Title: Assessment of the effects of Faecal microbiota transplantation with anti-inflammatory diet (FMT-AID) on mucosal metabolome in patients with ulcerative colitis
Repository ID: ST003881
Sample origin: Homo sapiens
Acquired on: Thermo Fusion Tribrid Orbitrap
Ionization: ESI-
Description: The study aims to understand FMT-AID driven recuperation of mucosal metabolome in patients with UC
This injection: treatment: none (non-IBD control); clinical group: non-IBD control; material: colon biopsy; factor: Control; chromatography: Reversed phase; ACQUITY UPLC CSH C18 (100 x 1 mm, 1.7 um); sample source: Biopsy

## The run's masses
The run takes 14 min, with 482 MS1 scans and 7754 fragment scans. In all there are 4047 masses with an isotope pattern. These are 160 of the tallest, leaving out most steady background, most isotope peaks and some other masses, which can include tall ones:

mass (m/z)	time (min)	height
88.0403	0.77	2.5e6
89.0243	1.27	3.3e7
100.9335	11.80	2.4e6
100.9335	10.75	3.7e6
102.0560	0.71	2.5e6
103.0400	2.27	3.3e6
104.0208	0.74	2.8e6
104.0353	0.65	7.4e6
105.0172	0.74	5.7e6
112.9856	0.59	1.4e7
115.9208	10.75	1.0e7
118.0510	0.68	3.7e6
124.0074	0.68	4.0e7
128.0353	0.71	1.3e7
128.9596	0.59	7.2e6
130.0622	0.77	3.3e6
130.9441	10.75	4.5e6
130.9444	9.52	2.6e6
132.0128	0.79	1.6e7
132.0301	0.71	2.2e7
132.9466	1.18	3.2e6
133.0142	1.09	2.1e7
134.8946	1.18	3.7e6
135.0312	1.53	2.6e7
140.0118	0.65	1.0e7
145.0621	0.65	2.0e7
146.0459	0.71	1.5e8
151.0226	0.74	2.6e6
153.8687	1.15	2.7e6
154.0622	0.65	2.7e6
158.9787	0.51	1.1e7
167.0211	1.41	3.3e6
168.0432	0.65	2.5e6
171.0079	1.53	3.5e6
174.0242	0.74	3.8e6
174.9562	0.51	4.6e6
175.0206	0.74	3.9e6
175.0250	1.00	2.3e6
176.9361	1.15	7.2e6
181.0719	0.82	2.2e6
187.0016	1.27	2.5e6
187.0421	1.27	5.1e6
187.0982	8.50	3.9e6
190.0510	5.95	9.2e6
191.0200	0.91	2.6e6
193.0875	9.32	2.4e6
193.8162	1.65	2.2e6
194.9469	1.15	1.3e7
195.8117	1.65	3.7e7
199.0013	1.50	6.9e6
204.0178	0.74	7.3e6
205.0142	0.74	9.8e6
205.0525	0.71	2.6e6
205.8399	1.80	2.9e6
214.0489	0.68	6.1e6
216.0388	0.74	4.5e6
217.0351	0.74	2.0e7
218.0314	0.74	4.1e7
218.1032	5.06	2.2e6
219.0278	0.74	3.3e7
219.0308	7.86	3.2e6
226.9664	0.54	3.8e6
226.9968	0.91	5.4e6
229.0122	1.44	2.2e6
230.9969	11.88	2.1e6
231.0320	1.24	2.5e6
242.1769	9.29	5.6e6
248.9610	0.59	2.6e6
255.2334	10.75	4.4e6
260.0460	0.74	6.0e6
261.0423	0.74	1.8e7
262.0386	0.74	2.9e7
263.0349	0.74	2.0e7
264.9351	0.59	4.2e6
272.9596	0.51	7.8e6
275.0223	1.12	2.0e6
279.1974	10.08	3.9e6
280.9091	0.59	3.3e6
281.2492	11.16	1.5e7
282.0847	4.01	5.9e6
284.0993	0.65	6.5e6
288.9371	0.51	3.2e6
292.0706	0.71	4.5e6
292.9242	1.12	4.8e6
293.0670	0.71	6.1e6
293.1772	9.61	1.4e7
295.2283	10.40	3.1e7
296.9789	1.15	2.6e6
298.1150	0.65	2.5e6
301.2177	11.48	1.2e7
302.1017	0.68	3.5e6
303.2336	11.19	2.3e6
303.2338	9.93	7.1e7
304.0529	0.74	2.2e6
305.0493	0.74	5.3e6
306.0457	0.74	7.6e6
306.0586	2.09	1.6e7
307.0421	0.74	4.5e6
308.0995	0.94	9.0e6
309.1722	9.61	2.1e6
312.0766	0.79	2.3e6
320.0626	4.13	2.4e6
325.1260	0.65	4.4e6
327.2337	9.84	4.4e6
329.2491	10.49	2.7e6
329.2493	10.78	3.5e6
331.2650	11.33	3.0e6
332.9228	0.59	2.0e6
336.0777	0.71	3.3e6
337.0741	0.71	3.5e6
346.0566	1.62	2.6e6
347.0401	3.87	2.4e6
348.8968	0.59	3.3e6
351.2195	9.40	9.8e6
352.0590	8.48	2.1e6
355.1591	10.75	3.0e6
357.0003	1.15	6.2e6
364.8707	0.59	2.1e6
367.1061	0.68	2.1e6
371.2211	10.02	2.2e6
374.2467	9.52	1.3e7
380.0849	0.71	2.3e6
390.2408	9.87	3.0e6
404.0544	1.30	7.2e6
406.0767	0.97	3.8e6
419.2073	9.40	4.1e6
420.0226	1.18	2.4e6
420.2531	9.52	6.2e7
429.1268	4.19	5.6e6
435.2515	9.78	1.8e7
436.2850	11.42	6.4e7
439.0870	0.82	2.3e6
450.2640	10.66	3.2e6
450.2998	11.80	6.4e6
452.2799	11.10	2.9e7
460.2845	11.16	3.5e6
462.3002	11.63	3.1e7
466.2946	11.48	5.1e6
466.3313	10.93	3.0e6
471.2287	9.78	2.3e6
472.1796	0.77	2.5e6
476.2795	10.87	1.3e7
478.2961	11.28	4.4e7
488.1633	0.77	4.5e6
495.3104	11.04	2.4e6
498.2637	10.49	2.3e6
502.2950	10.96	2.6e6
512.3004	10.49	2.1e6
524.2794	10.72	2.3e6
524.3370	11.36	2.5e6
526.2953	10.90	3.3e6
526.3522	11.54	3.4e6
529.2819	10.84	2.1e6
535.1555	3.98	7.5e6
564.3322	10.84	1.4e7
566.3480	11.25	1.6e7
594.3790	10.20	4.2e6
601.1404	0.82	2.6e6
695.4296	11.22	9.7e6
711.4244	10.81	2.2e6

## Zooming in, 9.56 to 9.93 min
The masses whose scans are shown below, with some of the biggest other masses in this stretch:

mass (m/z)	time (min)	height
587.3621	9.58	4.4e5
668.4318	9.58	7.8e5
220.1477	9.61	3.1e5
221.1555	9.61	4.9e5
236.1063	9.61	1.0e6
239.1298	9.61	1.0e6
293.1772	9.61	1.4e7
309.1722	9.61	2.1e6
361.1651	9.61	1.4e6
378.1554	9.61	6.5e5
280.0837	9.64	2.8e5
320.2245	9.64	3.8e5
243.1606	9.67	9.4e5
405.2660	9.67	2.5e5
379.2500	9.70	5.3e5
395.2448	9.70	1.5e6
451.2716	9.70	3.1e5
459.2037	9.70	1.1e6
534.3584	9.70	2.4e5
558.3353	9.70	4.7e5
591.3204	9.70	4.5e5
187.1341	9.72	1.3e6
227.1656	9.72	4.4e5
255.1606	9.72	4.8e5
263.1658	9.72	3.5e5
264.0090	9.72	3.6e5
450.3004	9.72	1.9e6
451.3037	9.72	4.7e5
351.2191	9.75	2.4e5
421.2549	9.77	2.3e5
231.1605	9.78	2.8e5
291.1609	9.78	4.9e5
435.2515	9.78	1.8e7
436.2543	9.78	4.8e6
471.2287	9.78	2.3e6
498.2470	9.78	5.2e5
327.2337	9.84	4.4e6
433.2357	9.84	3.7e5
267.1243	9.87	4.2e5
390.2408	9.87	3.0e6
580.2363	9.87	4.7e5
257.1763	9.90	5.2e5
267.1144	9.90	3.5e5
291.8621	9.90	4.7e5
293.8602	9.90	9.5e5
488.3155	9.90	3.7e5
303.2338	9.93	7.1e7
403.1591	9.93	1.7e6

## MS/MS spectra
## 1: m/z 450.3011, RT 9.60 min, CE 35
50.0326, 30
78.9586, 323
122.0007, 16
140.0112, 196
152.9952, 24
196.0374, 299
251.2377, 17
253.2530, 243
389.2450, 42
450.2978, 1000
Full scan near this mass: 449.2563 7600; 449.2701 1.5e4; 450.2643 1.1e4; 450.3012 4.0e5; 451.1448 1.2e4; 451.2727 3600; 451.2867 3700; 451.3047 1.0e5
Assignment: Ion formula C22H45NO6P-; adduct and structure open. (p = 1.00).
Peak assignments:
450.2978 = C22H45NO6P- precursor
389.2450 = C20H38O5P- loss of C2H7NO
253.2530 = C17H33O-
251.2377 = C17H31O-
196.0374 = C5H11NO5P-
152.9952 = C3H6O5P-
140.0112 = C2H7NO4P-
122.0007 = C2H5NO3P-
78.9586 = O3P-

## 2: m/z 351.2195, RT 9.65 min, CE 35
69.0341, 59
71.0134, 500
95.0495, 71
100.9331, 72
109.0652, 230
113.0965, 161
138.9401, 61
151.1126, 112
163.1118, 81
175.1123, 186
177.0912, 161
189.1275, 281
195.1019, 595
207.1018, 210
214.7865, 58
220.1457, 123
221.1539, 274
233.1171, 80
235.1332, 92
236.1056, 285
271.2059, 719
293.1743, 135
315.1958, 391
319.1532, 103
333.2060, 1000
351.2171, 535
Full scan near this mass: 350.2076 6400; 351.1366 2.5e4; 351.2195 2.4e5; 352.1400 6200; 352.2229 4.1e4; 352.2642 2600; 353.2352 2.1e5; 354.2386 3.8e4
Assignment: Tentatively Prostaglandin E2, CCCCCC(O)C=CC1C(O)CC(=O)C1CC=CCCCC(=O)O or a related isomer (C20H32O5, [M-H]-). (p = 0.60). Class: Fatty Acyls.
Peak assignments:
351.2171 = C20H31O5- precursor
333.2060 = C20H29O4- loss of H2O
315.1958 = C20H27O3- loss of 2 H2O
293.1743 = C17H25O4- loss of C3H6O
271.2059 = C19H27O- loss of CH4O4
236.1056 = C13H16O4-•
235.1332 = C14H19O3-
233.1171 = C14H17O3-
221.1539 = C14H21O2-
220.1457 = C14H20O2-•
207.1018 = C12H15O3-
195.1019 = C11H15O3-
189.1275 = C13H17O-
177.0912 = C11H13O2-
175.1123 = C12H15O-
163.1118 = C11H15O-
151.1126 = C10H15O-
113.0965 = C7H13O-
109.0652 = C7H9O-
95.0495 = C6H7O-
71.0134 = C3H3O2-
69.0341 = C4H5O-
Possible structures for C20H32O5 [M-H]- (probability):
Prostaglandin E2, CCCCCC(O)C=CC1C(O)CC(=O)C1CC=CCCCC(=O)O, p=0.28
CCCCCC(O)C=CC1C(O)CC2OC(=CCCC(=O)O)CCC21, p=0.08
CCCCCC(O)C=CC1C2=CC(CCCCC(=O)O)OC2CC1O, p=0.08
not listed, p=0.56

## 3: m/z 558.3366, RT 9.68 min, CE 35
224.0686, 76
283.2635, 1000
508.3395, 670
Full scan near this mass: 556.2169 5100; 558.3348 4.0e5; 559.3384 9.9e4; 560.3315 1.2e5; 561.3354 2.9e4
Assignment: Likely the lipid LPC 18:0 (C26H54NO7P, [M+Cl]-). (p = 0.86).
Peak assignments:
283.2635 = C18H35O2-

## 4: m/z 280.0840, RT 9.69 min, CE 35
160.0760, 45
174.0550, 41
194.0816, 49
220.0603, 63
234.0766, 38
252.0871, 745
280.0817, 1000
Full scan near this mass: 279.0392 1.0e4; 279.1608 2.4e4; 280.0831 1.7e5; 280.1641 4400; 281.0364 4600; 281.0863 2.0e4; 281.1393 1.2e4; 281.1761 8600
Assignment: Best ion formula, uncertain: C13H14NO6-. (p = 0.86).
Peak assignments:
280.0817 = C13H14NO6- precursor
252.0871 = C12H14NO5- loss of CO
234.0766 = C12H12NO4- loss of CH2O2
220.0603 = C11H10NO4- loss of C2H4O2
194.0816 = C10H12NO3- loss of C3H2O3
174.0550 = C10H8NO2-
160.0760 = C10H10NO-

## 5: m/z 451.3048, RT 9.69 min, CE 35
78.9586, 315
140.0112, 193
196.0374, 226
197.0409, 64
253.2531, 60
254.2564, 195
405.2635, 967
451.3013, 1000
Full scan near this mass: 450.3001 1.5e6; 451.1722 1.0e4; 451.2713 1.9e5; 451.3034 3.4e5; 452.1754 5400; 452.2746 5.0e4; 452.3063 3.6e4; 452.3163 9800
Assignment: Best ion formula, uncertain: C22H45NO6P-. What was isolated is the M+1 isotope of that ion. (p = 0.61)

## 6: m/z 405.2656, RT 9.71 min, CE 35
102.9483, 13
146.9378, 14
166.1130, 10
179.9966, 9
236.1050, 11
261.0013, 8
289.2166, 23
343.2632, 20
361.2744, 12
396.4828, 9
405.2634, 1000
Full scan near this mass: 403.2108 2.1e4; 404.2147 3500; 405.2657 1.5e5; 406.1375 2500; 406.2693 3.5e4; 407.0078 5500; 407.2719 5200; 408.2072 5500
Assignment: Tentatively 3-Dehydrocholic acid, CC(CCC(=O)O)C1CCC2C3C(O)CC4CC(=O)CCC4(C)C3CC(O)C12C or a related isomer (C24H38O5, [M-H]-). (p = 0.69). Class: Steroids and steroid derivatives.
Peak assignments:
405.2634 = C24H37O5- precursor
361.2744 = C23H37O3- loss of CO2
343.2632 = C23H35O2- loss of CH2O3
289.2166 = C19H29O2-
236.1050 = C13H16O4-•

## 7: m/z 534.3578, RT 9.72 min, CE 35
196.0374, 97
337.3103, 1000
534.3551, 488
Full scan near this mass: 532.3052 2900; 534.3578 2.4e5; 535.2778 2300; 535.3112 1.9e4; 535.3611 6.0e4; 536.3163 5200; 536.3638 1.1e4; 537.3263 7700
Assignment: lysophosphatidylethanolamine; LPE 22:1; C27H54NO7P; [M-H]-.
Peak assignments:
534.3551 = C27H53NO7P- precursor
337.3103 = C22H41O2-
196.0374 = C5H11NO5P-

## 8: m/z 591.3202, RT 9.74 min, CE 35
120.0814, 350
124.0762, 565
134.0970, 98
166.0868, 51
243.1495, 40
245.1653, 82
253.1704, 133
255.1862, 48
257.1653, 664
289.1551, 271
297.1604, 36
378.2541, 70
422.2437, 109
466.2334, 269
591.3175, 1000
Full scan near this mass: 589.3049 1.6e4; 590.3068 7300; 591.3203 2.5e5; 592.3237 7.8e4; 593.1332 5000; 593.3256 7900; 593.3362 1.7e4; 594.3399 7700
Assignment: Ion C33H43N4O6-, likely [M-H]- of C33H44N4O6; structure open. (p = 0.99). Class: Tetrapyrroles and derivatives.
Peak assignments:
591.3175 = C33H43N4O6- precursor
466.2334 = C26H32N3O5-
422.2437 = C25H32N3O3-
378.2541 = C24H32N3O-
297.1604 = C18H21N2O2-
289.1551 = C16H21N2O3-
257.1653 = C16H21N2O-
255.1862 = C17H23N2-
253.1704 = C17H21N2-
245.1653 = C15H21N2O-
243.1495 = C15H19N2O-
166.0868 = C9H12NO2-
134.0970 = C9H12N-
124.0762 = C7H10NO-
120.0814 = C8H10N-
Possible structures for C33H44N4O6 [M-H]- (probability):
Urobilinogen, CCC1=C(C)C(Cc2[nH]c(Cc3[nH]c(CC4NC(=O)C(C)=C4CC)c(C)c3CCC(=O)O)c(CCC(=O)O)c2C)NC1=O, p=0.43
CCC1=C(C)C(Cc2[nH]c(Cc3[nH]c(CC4NC(=O)C(CC)=C4C)c(C)c3CCC(=O)O)c(CCC(=O)O)c2C)NC1=O, p=0.06
not listed, p=0.51

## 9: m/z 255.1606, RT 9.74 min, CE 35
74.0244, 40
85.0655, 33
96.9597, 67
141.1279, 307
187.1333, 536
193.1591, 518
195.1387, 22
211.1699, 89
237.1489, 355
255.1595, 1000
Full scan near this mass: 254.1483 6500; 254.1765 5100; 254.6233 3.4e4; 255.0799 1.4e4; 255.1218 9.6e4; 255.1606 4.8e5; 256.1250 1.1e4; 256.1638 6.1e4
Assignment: Ion C14H23O4-, likely [M-H]- of C14H24O4; structure open. (p = 0.99). Class: Fatty Acyls.
Peak assignments:
255.1595 = C14H23O4- precursor
237.1489 = C14H21O3- loss of H2O
211.1699 = C13H23O2- loss of CO2
195.1387 = C12H19O2- loss of C2H4O2
193.1591 = C13H21O- loss of CH2O3
187.1333 = C10H19O3- loss of C4H4O
141.1279 = C9H17O-
85.0655 = C5H9O-

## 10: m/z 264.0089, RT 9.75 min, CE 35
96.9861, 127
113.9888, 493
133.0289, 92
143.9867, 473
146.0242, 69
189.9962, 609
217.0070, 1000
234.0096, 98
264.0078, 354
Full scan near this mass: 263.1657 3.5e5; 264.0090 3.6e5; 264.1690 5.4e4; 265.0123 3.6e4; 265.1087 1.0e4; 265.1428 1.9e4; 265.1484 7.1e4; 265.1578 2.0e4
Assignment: Putatively Tizoxanide (C10H7N3O4S, [M-H]-): O=C(Nc1ncc([N+](=O)[O-])s1)c1ccccc1O. Belongs to Benzenoids / Benzene and substituted derivatives.
Peak assignments:
264.0078 = C10H6N3O4S- precursor
143.9867 = C3H2N3O2S-
133.0289 = C8H5O2-
113.9888 = C3H2N2OS-•
96.9861 = C3HN2S-

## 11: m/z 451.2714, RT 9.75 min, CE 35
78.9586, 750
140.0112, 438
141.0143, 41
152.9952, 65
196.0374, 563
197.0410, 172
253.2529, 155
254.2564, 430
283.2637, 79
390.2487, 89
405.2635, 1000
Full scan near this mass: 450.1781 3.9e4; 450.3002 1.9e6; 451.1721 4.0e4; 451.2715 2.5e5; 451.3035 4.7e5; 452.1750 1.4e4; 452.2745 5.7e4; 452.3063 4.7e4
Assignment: Comes out with scan 6, and together they fit one molecule, C24H38O5, as [M-H]- there and [M+HCOO]- here. The ion is then C25H39O7-.
Peak assignments:
405.2635 = C24H37O5- loss of CH2O2
283.2637 = C18H35O2-
253.2529 = C17H33O-
196.0374 = C9H8O5-•
140.0112 = C6H4O4-•

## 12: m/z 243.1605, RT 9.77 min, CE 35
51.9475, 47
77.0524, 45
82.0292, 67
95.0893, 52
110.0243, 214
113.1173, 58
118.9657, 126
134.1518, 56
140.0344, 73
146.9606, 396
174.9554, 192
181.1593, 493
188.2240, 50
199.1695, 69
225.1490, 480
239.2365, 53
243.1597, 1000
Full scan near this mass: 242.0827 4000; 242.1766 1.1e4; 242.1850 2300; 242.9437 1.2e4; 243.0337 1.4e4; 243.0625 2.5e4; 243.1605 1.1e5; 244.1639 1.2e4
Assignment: [M-H]- of C13H24O4; probably Brassylic acid, O=C(O)CCCCCCCCCCCC(=O)O or a near isomer.

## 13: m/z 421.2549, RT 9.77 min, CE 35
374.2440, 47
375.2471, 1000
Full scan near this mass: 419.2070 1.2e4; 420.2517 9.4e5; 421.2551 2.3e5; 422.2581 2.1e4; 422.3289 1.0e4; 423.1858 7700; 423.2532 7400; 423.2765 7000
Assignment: Ion formula C22H34N3O5-; adduct and structure open. What was isolated is the M+1 isotope of that ion.

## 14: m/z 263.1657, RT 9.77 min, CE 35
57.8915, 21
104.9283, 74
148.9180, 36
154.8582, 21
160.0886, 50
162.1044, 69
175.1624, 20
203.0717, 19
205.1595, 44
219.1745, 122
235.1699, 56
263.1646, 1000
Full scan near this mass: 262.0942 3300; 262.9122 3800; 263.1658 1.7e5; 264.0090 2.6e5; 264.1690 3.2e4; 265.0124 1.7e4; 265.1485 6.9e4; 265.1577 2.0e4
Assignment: Ion C16H23O3-, likely [M-H]- of C16H24O3; structure open. (p = 0.94).
Peak assignments:
263.1646 = C16H23O3- precursor
235.1699 = C15H23O2- loss of CO
219.1745 = C15H23O- loss of CO2
205.1595 = C14H21O- loss of C2H2O2
162.1044 = C11H14O-•
160.0886 = C11H12O-•
Possible structures for C16H24O3 [M-H]- (probability):
2-(3,5-ditert-butyl-4-hydroxyphenyl)acetic acid, CC(C)(C)c1cc(CC(=O)O)cc(C(C)(C)C)c1O, p=0.19
(3,5-ditert-butylphenyl)methyl hydrogen carbonate, CC(C)(C)c1cc(COC(=O)O)cc(C(C)(C)C)c1, p=0.03
not listed, p=0.78

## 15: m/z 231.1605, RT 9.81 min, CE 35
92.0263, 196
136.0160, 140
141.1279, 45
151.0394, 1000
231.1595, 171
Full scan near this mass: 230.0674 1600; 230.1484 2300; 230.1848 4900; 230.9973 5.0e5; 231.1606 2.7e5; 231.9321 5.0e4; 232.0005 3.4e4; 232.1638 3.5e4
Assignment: Best ion formula, uncertain: C12H23O4-. Much of the strong signal is not assigned to this ion. The spectrum may be mixed.

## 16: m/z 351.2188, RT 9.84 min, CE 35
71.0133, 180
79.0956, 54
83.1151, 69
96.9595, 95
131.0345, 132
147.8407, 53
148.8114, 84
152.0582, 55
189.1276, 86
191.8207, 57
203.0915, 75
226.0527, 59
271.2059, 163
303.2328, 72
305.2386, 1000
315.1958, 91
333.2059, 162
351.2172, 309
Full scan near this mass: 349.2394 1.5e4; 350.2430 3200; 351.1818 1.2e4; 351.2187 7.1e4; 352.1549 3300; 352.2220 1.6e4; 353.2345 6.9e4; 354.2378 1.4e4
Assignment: Ion C20H31O5-, likely [M-H]- of C20H32O5; structure open.

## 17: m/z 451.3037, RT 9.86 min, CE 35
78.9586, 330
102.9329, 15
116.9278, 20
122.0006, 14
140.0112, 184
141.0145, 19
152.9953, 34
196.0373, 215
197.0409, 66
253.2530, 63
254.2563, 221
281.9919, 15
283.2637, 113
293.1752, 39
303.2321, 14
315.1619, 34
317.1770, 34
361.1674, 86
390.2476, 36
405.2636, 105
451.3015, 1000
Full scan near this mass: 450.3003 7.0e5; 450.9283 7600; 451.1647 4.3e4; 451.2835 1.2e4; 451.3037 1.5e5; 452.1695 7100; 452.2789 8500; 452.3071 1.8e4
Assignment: Likely the lipid LPE O-17:1 (C22H46NO6P, [M-H]-). What was isolated is the M+1 isotope of that ion. (p = 0.76)

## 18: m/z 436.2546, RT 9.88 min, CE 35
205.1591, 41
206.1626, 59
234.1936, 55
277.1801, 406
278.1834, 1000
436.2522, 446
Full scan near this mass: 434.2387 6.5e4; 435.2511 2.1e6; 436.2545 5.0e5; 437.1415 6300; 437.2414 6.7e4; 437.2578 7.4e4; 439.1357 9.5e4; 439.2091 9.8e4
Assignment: Ion C23H35N2O6-, likely [M-H]- of C23H36N2O6; structure open. (p = 0.89) Class: Carboxylic acids and derivatives. What was isolated is the M+1 isotope of that ion.

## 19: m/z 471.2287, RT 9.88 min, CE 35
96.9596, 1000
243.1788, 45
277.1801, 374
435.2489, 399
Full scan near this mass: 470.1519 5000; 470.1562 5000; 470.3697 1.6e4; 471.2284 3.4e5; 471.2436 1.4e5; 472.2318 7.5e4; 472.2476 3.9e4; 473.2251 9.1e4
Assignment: Best ion formula, uncertain: C23H36ClN2O6-.

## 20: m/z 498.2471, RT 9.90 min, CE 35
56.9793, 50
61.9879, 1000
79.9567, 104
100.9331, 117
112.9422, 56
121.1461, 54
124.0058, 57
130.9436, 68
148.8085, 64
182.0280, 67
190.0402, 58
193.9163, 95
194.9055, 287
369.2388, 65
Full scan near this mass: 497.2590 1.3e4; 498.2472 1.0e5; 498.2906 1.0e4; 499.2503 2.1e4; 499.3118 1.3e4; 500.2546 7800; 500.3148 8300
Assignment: Elutes with scan 19, and the two masses fit one molecule, C23H36N2O6, as [M+Cl]- there and [M+NO3]- here. From this scan alone: Best ion formula, uncertain: C26H35F3NO5-. This ion alone may not settle the call. (p = 0.76)

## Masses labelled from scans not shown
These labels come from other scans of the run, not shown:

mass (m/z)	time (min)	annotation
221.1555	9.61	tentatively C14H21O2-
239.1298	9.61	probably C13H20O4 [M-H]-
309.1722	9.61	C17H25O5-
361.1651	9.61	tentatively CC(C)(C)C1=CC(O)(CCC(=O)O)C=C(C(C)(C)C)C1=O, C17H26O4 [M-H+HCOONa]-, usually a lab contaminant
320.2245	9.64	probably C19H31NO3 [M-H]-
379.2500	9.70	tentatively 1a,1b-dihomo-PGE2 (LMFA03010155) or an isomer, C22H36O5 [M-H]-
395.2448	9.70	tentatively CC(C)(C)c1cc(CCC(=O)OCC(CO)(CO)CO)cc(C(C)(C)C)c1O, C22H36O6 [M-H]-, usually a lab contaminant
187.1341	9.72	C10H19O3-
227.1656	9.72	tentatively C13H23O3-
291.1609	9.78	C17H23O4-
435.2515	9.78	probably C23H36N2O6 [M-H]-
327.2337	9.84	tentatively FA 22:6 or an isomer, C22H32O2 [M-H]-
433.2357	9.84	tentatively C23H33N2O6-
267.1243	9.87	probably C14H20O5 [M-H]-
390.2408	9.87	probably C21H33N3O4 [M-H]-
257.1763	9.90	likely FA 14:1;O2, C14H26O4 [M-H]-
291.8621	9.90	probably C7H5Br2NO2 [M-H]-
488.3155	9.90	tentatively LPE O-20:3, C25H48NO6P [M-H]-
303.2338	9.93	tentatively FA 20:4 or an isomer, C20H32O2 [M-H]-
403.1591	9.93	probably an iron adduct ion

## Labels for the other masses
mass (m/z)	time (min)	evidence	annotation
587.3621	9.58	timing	probably [2M-H]- of the molecule that gives 361.1651 (tentatively CC(C)(C)C1=CC(O)(CCC(=O)O)C=C(C(C)(C)C)C1=O), usually a lab contaminant
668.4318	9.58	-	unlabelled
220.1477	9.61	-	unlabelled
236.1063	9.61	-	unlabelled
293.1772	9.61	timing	probably [M-H]- of the molecule that gives 361.1651 (tentatively CC(C)(C)C1=CC(O)(CCC(=O)O)C=C(C(C)(C)C)C1=O), usually a lab contaminant
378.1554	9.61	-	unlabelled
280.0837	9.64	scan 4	tentatively C13H14NO6-
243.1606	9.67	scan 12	likely Brassylic acid or an isomer, C13H24O4 [M-H]-, usually a lab contaminant
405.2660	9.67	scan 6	tentatively 3-Dehydrocholic acid or an isomer, C24H38O5 [M-H]-
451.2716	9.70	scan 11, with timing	probably [M+HCOO]- of the molecule that gives 405.2660 (tentatively 3-Dehydrocholic acid or an isomer)
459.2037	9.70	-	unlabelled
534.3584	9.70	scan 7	LPE 22:1, C27H54NO7P [M-H]-
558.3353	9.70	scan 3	likely LPC 18:0, C26H54NO7P [M+Cl]-
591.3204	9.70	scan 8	probably C33H44N4O6 [M-H]-
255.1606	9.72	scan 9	probably C14H24O4 [M-H]-
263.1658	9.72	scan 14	probably C16H24O3 [M-H]-
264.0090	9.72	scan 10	putatively Tizoxanide, C10H7N3O4S [M-H]-
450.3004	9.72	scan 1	C22H45NO6P-
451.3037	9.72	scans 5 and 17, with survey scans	probably an isotope peak of 450.3004
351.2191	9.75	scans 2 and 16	tentatively Prostaglandin E2 or an isomer, C20H32O5 [M-H]-
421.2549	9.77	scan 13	perhaps an isotope peak of C22H34N3O5-
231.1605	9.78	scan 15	tentatively C12H23O4- (the spectrum may be mixed)
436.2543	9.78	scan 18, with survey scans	probably an isotope peak of 435.2515
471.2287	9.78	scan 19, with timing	probably [M+Cl]- of the molecule that gives 435.2515 (C23H36N2O6)
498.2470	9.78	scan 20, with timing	tentatively C26H35F3NO5-, though it may just be [M+NO3]- of the molecule that gives 435.2515 (C23H36N2O6)
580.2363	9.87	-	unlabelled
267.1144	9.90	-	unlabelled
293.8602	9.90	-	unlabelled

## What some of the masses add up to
- At 9.61 min, 3 masses probably come from one molecule, tentatively CC(C)(C)C1=CC(O)(CCC(=O)O)C=C(C(C)(C)C)C1=O (C17H26O4), usually a lab contaminant: 361.1651 [M-H+HCOONa]-, 293.1772 [M-H]- and 587.3621 [2M-H]-.
- At 9.67 min, 2 masses probably come from one molecule, tentatively 3-Dehydrocholic acid or an isomer (C24H38O5): 405.2660 [M-H]- and 451.2716 [M+HCOO]-.
- At 9.78 min, 2 masses probably come from one molecule, C23H36N2O6: 435.2515 [M-H]- and 471.2287 [M+Cl]-.